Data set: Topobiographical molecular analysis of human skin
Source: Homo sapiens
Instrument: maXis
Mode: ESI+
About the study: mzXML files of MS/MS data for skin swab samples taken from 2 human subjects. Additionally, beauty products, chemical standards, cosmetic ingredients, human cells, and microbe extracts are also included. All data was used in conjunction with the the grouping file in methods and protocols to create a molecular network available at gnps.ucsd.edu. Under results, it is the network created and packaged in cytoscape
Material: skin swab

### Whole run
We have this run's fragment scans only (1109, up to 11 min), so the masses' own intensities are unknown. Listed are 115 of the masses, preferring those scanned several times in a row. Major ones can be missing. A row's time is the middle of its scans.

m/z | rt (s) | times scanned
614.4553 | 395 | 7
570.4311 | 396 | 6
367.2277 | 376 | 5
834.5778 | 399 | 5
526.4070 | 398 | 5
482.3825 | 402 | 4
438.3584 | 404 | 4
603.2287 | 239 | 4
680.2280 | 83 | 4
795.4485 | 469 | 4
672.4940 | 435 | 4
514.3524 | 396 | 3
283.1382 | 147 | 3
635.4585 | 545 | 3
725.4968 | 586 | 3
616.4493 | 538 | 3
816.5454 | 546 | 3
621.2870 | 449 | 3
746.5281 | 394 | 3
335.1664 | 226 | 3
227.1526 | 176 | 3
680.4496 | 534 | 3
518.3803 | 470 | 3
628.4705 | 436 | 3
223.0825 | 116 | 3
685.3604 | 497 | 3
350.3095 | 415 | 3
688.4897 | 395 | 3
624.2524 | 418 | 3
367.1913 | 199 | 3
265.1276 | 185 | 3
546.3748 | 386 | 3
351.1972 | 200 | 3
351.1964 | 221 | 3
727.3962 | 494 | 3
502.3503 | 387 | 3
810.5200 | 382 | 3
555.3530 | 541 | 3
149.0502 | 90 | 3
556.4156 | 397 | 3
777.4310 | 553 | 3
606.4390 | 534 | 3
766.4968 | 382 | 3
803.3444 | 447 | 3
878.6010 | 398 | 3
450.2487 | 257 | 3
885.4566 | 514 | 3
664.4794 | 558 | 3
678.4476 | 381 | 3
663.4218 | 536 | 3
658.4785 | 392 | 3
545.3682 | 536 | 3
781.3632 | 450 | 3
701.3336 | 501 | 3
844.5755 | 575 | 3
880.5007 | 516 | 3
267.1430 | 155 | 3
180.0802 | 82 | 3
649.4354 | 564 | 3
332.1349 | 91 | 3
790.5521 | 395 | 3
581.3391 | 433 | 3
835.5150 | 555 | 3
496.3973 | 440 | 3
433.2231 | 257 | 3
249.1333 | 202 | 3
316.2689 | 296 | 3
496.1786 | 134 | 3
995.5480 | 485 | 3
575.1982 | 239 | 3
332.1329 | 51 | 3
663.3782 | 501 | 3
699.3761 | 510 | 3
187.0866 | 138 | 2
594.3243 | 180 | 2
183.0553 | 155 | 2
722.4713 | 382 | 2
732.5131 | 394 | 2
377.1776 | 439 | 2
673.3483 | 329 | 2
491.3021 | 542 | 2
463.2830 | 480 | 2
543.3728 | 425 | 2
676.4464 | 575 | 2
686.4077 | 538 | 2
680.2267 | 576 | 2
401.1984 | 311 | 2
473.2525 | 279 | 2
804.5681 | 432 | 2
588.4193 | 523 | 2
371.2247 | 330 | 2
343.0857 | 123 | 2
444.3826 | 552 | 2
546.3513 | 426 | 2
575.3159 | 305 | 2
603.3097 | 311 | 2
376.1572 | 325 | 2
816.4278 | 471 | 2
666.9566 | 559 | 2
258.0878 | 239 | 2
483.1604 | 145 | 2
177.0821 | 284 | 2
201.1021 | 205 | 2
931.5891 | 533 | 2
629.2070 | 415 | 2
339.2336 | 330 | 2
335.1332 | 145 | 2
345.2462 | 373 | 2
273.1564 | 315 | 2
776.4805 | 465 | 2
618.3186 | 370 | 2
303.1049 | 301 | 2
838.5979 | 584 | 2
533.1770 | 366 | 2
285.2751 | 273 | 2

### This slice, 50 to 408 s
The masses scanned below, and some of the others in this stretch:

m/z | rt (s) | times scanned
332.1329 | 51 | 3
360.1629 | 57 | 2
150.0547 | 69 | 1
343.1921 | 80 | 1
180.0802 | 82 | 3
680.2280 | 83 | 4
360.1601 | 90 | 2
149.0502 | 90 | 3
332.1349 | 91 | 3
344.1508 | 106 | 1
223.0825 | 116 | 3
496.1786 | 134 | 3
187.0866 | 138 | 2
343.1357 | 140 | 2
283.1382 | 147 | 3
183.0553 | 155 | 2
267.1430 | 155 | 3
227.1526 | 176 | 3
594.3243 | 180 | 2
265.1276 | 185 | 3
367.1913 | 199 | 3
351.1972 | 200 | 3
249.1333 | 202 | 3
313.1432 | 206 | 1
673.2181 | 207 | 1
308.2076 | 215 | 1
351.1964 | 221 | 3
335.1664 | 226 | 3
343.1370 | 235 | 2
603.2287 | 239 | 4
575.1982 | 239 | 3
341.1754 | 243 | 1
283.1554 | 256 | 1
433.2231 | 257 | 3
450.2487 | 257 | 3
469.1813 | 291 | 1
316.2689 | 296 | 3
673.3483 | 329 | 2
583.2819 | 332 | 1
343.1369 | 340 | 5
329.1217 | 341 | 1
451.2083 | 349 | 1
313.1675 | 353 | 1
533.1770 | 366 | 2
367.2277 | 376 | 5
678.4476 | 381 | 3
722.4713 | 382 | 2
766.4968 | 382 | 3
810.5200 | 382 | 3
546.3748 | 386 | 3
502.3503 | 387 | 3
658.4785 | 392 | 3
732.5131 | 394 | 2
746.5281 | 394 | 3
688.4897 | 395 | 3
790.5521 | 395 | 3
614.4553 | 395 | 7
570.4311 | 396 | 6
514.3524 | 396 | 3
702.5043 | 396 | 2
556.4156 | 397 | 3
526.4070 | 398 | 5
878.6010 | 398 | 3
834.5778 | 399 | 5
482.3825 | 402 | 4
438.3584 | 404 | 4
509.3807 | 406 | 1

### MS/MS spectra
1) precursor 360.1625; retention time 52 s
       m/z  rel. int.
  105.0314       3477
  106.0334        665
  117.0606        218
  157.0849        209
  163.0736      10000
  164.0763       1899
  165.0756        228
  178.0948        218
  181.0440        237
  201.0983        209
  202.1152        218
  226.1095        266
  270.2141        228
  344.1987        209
Tentative composition C16H26NO8+. A better scan would help confirm this.
Peak formulas, by exact mass: m/z 105.0314 C7H5O+ | m/z 163.0736 C10H11O2+

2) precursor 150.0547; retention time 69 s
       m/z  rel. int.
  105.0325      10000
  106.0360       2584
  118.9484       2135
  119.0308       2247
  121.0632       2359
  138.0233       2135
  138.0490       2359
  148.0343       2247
Tentative composition C8H8NO2+. A better scan would help confirm this.

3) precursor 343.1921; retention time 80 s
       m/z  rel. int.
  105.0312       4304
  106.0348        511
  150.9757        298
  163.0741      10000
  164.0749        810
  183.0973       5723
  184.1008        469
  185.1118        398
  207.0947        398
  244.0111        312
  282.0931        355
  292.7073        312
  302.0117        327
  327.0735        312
Tentative composition C21H27O4+.
Peak formulas, by exact mass: m/z 105.0312 C7H5O+ | m/z 163.0741 C10H11O2+

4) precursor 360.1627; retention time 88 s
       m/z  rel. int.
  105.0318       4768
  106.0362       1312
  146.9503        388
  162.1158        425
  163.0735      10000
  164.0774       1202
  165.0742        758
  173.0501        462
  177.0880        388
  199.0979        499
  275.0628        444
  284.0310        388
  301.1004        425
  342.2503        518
Likely formula C16H22O8 ([M+NH4]+, ion C16H26NO8+). A better scan would help confirm this.
Peak formulas, by exact mass: m/z 105.0318 C7H5O+ | m/z 163.0735 C10H11O2+ | m/z 165.0742 C6H13O5+

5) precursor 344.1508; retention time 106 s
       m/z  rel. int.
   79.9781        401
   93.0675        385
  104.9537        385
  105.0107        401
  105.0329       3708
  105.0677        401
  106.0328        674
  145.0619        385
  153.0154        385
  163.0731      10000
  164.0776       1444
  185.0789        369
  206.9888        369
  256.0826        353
Tentative composition C19H22NO5+. A better scan would help confirm this.
Peak formulas, by exact mass: m/z 105.0329 C7H5O+ | m/z 105.0677 C8H9+ | m/z 163.0731 C10H11O2+

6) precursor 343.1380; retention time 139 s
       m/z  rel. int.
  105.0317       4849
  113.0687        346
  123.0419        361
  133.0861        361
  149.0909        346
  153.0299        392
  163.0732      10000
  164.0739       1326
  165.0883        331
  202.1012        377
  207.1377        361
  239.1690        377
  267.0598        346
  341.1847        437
Tentative composition C16H23O8+.
Candidates for C16H22O8 [M+H]+, with the chance of each: O=C(OCCCOC1OC(CO)C(O)C(O)C1O)c1ccccc1 (in silico) 0.10 | none of these 0.90
Peak formulas, by exact mass: m/z 105.0317 C7H5O+ | m/z 163.0732 C10H11O2+

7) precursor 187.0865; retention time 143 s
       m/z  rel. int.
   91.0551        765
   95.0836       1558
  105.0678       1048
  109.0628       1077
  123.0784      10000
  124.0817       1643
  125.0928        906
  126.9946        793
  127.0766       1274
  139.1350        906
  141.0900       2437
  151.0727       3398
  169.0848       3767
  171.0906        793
Tentative composition C11H11N2O+. This spectrum alone may not be enough to confirm it. Some main peaks are unassigned, so the spectrum may be mixed.

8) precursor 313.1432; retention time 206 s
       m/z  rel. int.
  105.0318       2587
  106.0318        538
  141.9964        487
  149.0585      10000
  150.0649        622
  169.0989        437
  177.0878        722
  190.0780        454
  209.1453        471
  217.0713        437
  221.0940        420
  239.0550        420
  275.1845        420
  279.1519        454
Tentative composition C19H21O4+.
Peak formulas, by exact mass: m/z 105.0318 C7H5O+ | m/z 149.0585 C9H9O2+ | m/z 169.0989 C13H13+ | m/z 221.0940 C16H13O+ (loss of C3H8O3)

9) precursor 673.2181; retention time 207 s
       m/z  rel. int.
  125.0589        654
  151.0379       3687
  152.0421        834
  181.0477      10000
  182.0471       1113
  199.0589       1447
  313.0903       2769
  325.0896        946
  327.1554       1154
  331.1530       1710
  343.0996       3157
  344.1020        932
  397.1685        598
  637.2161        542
Tentative composition C26H41O20+.
Peak formulas, by exact mass: m/z 125.0589 C7H9O2+ | m/z 151.0379 C8H7O3+ | m/z 181.0477 C9H9O4+ | m/z 199.0589 C9H11O5+ | m/z 313.0903 C14H17O8+ | m/z 325.0896 C15H17O8+ | m/z 327.1554 C20H23O4+ | m/z 331.1530 C19H23O5+ | m/z 343.0996 C15H19O9+ | m/z 397.1685 C16H29O11+

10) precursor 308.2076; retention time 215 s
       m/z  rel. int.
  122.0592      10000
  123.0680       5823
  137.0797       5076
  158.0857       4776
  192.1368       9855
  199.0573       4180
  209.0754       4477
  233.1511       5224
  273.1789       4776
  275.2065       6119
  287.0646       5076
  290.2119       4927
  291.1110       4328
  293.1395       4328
Tentative composition C14H30NO6+. A better scan would help confirm this.

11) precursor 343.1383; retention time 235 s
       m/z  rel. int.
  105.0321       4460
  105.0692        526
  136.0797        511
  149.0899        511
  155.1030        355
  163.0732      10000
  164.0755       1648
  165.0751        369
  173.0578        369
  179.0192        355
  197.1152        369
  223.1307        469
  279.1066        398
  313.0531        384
Tentative composition C16H23O8+.
Candidates for C16H22O8 [M+H]+, with the chance of each: O=C(OCCCOC1OC(CO)C(O)C(O)C1O)c1ccccc1 (in silico) 0.10 | none of these 0.90
Peak formulas, by exact mass: m/z 105.0321 C7H5O+ | m/z 105.0692 C8H9+ | m/z 163.0732 C10H11O2+ | m/z 223.1307 C13H19O3+

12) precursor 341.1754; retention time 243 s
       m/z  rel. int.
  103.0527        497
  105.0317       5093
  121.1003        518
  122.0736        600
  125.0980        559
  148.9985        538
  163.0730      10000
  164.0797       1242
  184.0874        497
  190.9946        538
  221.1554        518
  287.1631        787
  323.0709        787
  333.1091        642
Tentative composition C21H25O4+.
Peak formulas, by exact mass: m/z 103.0527 C8H7+ | m/z 105.0317 C7H5O+ | m/z 121.1003 C9H13+ | m/z 163.0730 C10H11O2+ | m/z 287.1631 C18H23O3+ (loss of C3H2O)

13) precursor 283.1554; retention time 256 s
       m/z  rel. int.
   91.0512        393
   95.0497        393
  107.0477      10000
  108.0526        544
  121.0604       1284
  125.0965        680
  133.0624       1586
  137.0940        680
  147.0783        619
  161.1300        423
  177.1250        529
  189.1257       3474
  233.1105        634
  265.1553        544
Tentative composition C15H23O5+.
Peak formulas, by exact mass: m/z 107.0477 C7H7O+ | m/z 125.0965 C8H13O+ | m/z 133.0624 C9H9O+ | m/z 137.0940 C9H13O+ | m/z 147.0783 C10H11O+ | m/z 161.1300 C12H17+ | m/z 177.1250 C12H17O+ | m/z 189.1257 C13H17O+ (loss of C2H6O4)

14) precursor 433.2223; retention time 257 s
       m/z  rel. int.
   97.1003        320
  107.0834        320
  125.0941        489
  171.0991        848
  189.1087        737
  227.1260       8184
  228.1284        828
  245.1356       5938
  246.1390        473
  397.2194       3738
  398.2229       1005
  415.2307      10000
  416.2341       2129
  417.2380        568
Tentative composition C24H33O7+. This spectrum alone may not be enough to confirm it.

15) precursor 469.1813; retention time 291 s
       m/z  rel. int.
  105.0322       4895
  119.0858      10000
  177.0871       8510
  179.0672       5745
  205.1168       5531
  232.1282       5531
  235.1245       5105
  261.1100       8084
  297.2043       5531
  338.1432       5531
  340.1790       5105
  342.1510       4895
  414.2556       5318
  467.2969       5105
Tentative composition C24H30NaO8+. A better scan would help confirm this.
Peak formulas, by exact mass: m/z 119.0858 C9H11+ | m/z 177.0871 C9H14NaO2+ | m/z 205.1168 C11H18NaO2+

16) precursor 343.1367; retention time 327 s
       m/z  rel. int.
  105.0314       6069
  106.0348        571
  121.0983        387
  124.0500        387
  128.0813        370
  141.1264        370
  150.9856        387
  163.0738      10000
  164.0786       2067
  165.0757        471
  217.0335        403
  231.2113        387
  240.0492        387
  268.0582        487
Tentative composition C16H23O8+.
Candidates for C16H22O8 [M+H]+, with the chance of each: O=C(OCCCOC1OC(CO)C(O)C(O)C1O)c1ccccc1 (in silico) 0.10 | none of these 0.90
Peak formulas, by exact mass: m/z 105.0314 C7H5O+ | m/z 163.0738 C10H11O2+ | m/z 217.0335 C8H9O7+

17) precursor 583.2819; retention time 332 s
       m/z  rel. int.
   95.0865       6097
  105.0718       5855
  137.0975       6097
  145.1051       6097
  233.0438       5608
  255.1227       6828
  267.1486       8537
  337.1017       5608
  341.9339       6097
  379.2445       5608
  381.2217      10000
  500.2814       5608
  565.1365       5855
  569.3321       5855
Tentative composition C38H40NaO4+. This ion alone may not settle the call.

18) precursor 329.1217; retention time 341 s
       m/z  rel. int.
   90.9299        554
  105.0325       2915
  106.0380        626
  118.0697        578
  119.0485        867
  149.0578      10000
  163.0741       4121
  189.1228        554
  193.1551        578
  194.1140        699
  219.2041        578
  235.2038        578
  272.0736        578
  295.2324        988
Likely formula C16H16N4O4 ([M+H]+, ion C16H17N4O4+). A better scan would help confirm this.
Peak formulas, by exact mass: m/z 105.0325 C7H5O+ | m/z 119.0485 C8H7O+ | m/z 149.0578 C9H9O2+ | m/z 163.0741 C10H11O2+

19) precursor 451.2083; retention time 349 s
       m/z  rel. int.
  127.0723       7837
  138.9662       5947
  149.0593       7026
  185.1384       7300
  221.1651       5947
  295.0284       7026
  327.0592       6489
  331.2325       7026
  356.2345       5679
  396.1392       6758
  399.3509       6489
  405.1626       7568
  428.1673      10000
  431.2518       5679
Tentative composition C21H26F3N6O2+.

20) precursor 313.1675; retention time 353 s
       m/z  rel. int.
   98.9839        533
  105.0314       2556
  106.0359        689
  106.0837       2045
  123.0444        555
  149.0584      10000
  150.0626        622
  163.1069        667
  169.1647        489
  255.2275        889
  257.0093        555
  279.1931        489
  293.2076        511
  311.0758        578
Tentative composition C17H21N4O2+. A better scan would help confirm this.
Candidates for C17H20N4O2 [M+H]+, with the chance of each: c1cnc(N2CCN(Cc3ccc4c(c3)OCCO4)CC2)nc1 0.24 | none of these 0.76
Peak formulas, by exact mass: m/z 123.0444 C7H7O2+ | m/z 149.0584 C9H9O2+

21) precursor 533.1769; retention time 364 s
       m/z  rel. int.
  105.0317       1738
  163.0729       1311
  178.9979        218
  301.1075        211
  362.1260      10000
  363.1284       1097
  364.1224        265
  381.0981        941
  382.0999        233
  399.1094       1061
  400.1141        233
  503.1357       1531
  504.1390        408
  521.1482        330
Tentative composition C30H29O9+. This ion alone may not settle the call.
Peak formulas, by exact mass: m/z 105.0317 C7H5O+ | m/z 163.0729 C10H11O2+ | m/z 381.0981 C21H17O7+ | m/z 399.1094 C21H19O8+ | m/z 503.1357 C28H23O9+ (loss of C2H6)

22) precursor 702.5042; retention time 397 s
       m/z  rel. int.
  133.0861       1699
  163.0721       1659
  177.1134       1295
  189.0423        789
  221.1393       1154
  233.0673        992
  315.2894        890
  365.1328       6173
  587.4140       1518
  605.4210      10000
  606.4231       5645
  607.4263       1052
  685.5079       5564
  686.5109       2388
Tentative composition C38H73NO8P+. This spectrum alone may not be enough to confirm it.
Peak formulas, by exact mass: m/z 315.2894 C19H39O3+ | m/z 605.4210 C32H62O8P+ (loss of C6H11N) | m/z 606.4231 C35H61NO5P+

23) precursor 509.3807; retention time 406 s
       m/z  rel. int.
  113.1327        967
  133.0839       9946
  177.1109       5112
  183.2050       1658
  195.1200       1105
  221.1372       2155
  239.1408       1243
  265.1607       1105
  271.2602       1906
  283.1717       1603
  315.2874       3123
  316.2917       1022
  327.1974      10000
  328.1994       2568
Tentative composition C30H53O6+. A better scan would help confirm this.
Peak formulas, by exact mass: m/z 113.1327 C8H17+ | m/z 195.1200 C8H19O5+ | m/z 239.1408 C17H19O+ | m/z 265.1607 C12H25O6+ | m/z 271.2602 C17H35O2+ | m/z 315.2874 C19H39O3+

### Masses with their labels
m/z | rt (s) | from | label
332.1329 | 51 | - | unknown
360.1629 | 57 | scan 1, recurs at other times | tentatively C16H26NO8+ (perhaps background, or a peak's tail)
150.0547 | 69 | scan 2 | tentatively C8H8NO2+
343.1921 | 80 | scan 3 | tentatively C21H27O4+
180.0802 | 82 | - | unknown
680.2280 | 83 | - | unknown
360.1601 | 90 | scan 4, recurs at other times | probably C16H22O8 [M+NH4]+ (perhaps background, or a peak's tail)
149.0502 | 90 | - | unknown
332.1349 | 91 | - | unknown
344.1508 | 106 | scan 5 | tentatively C19H22NO5+
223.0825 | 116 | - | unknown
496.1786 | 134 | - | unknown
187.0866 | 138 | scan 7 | tentatively C11H11N2O+ (the spectrum may be mixed)
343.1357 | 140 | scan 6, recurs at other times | tentatively C16H23O8+ (perhaps background, or a peak's tail)
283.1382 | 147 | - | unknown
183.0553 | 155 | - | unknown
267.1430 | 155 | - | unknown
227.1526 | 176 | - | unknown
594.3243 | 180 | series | probably a PEG-type polymer or detergent, one of a series with steps of C2H4O
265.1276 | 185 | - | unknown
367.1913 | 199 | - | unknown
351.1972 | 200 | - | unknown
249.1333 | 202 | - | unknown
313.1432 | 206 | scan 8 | tentatively C19H21O4+
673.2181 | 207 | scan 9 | tentatively C26H41O20+
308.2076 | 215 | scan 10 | tentatively C14H30NO6+
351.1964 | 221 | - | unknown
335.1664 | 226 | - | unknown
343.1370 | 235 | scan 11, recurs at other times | tentatively C16H23O8+ (perhaps background, or a peak's tail)
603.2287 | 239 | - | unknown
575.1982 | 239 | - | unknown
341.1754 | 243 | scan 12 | tentatively C21H25O4+
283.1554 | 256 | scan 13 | tentatively C15H23O5+
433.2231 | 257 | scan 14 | tentatively C24H33O7+
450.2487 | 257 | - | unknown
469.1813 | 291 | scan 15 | tentatively C24H30NaO8+
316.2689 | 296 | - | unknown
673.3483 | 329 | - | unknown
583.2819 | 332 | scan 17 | tentatively C38H40NaO4+
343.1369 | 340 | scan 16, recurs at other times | tentatively C16H23O8+ (perhaps background, or a peak's tail)
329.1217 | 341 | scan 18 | probably C16H16N4O4 [M+H]+
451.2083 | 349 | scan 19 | tentatively C21H26F3N6O2+
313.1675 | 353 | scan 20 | tentatively C17H21N4O2+
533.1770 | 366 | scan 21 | tentatively C30H29O9+
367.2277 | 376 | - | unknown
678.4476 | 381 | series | probably a PEG-type polymer or detergent, one of a series with steps of C2H4O
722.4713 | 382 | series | probably a PEG-type polymer or detergent, one of a series with steps of C2H4O
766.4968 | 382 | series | probably a PEG-type polymer or detergent, one of a series with steps of C2H4O
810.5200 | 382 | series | probably a PEG-type polymer or detergent, one of a series with steps of C2H4O
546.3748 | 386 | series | probably a PEG-type polymer or detergent, one of a series with steps of C2H4O
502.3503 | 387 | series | probably a PEG-type polymer or detergent, one of a series with steps of C2H4O
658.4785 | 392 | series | probably a PEG-type polymer or detergent, one of a series with steps of C2H4O
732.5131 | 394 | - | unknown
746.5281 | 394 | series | probably a PEG-type polymer or detergent, one of a series with steps of C2H4O
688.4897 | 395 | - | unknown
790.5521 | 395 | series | probably a PEG-type polymer or detergent, one of a series with steps of C2H4O
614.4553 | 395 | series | probably a PEG-type polymer or detergent, one of a series with steps of C2H4O
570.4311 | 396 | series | probably a PEG-type polymer or detergent, one of a series with steps of C2H4O
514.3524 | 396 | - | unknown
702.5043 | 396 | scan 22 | tentatively C38H73NO8P+, in a PEG-type series, so probably a contaminant
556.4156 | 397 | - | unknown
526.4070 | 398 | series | probably a PEG-type polymer or detergent, one of a series with steps of C2H4O
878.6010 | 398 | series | probably a PEG-type polymer or detergent, one of a series with steps of C2H4O
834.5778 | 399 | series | probably a PEG-type polymer or detergent, one of a series with steps of C2H4O
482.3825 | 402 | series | probably a PEG-type polymer or detergent, one of a series with steps of C2H4O
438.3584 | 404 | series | probably a PEG-type polymer or detergent, one of a series with steps of C2H4O
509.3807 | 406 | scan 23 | tentatively C30H53O6+, in a PEG-type series, so probably a contaminant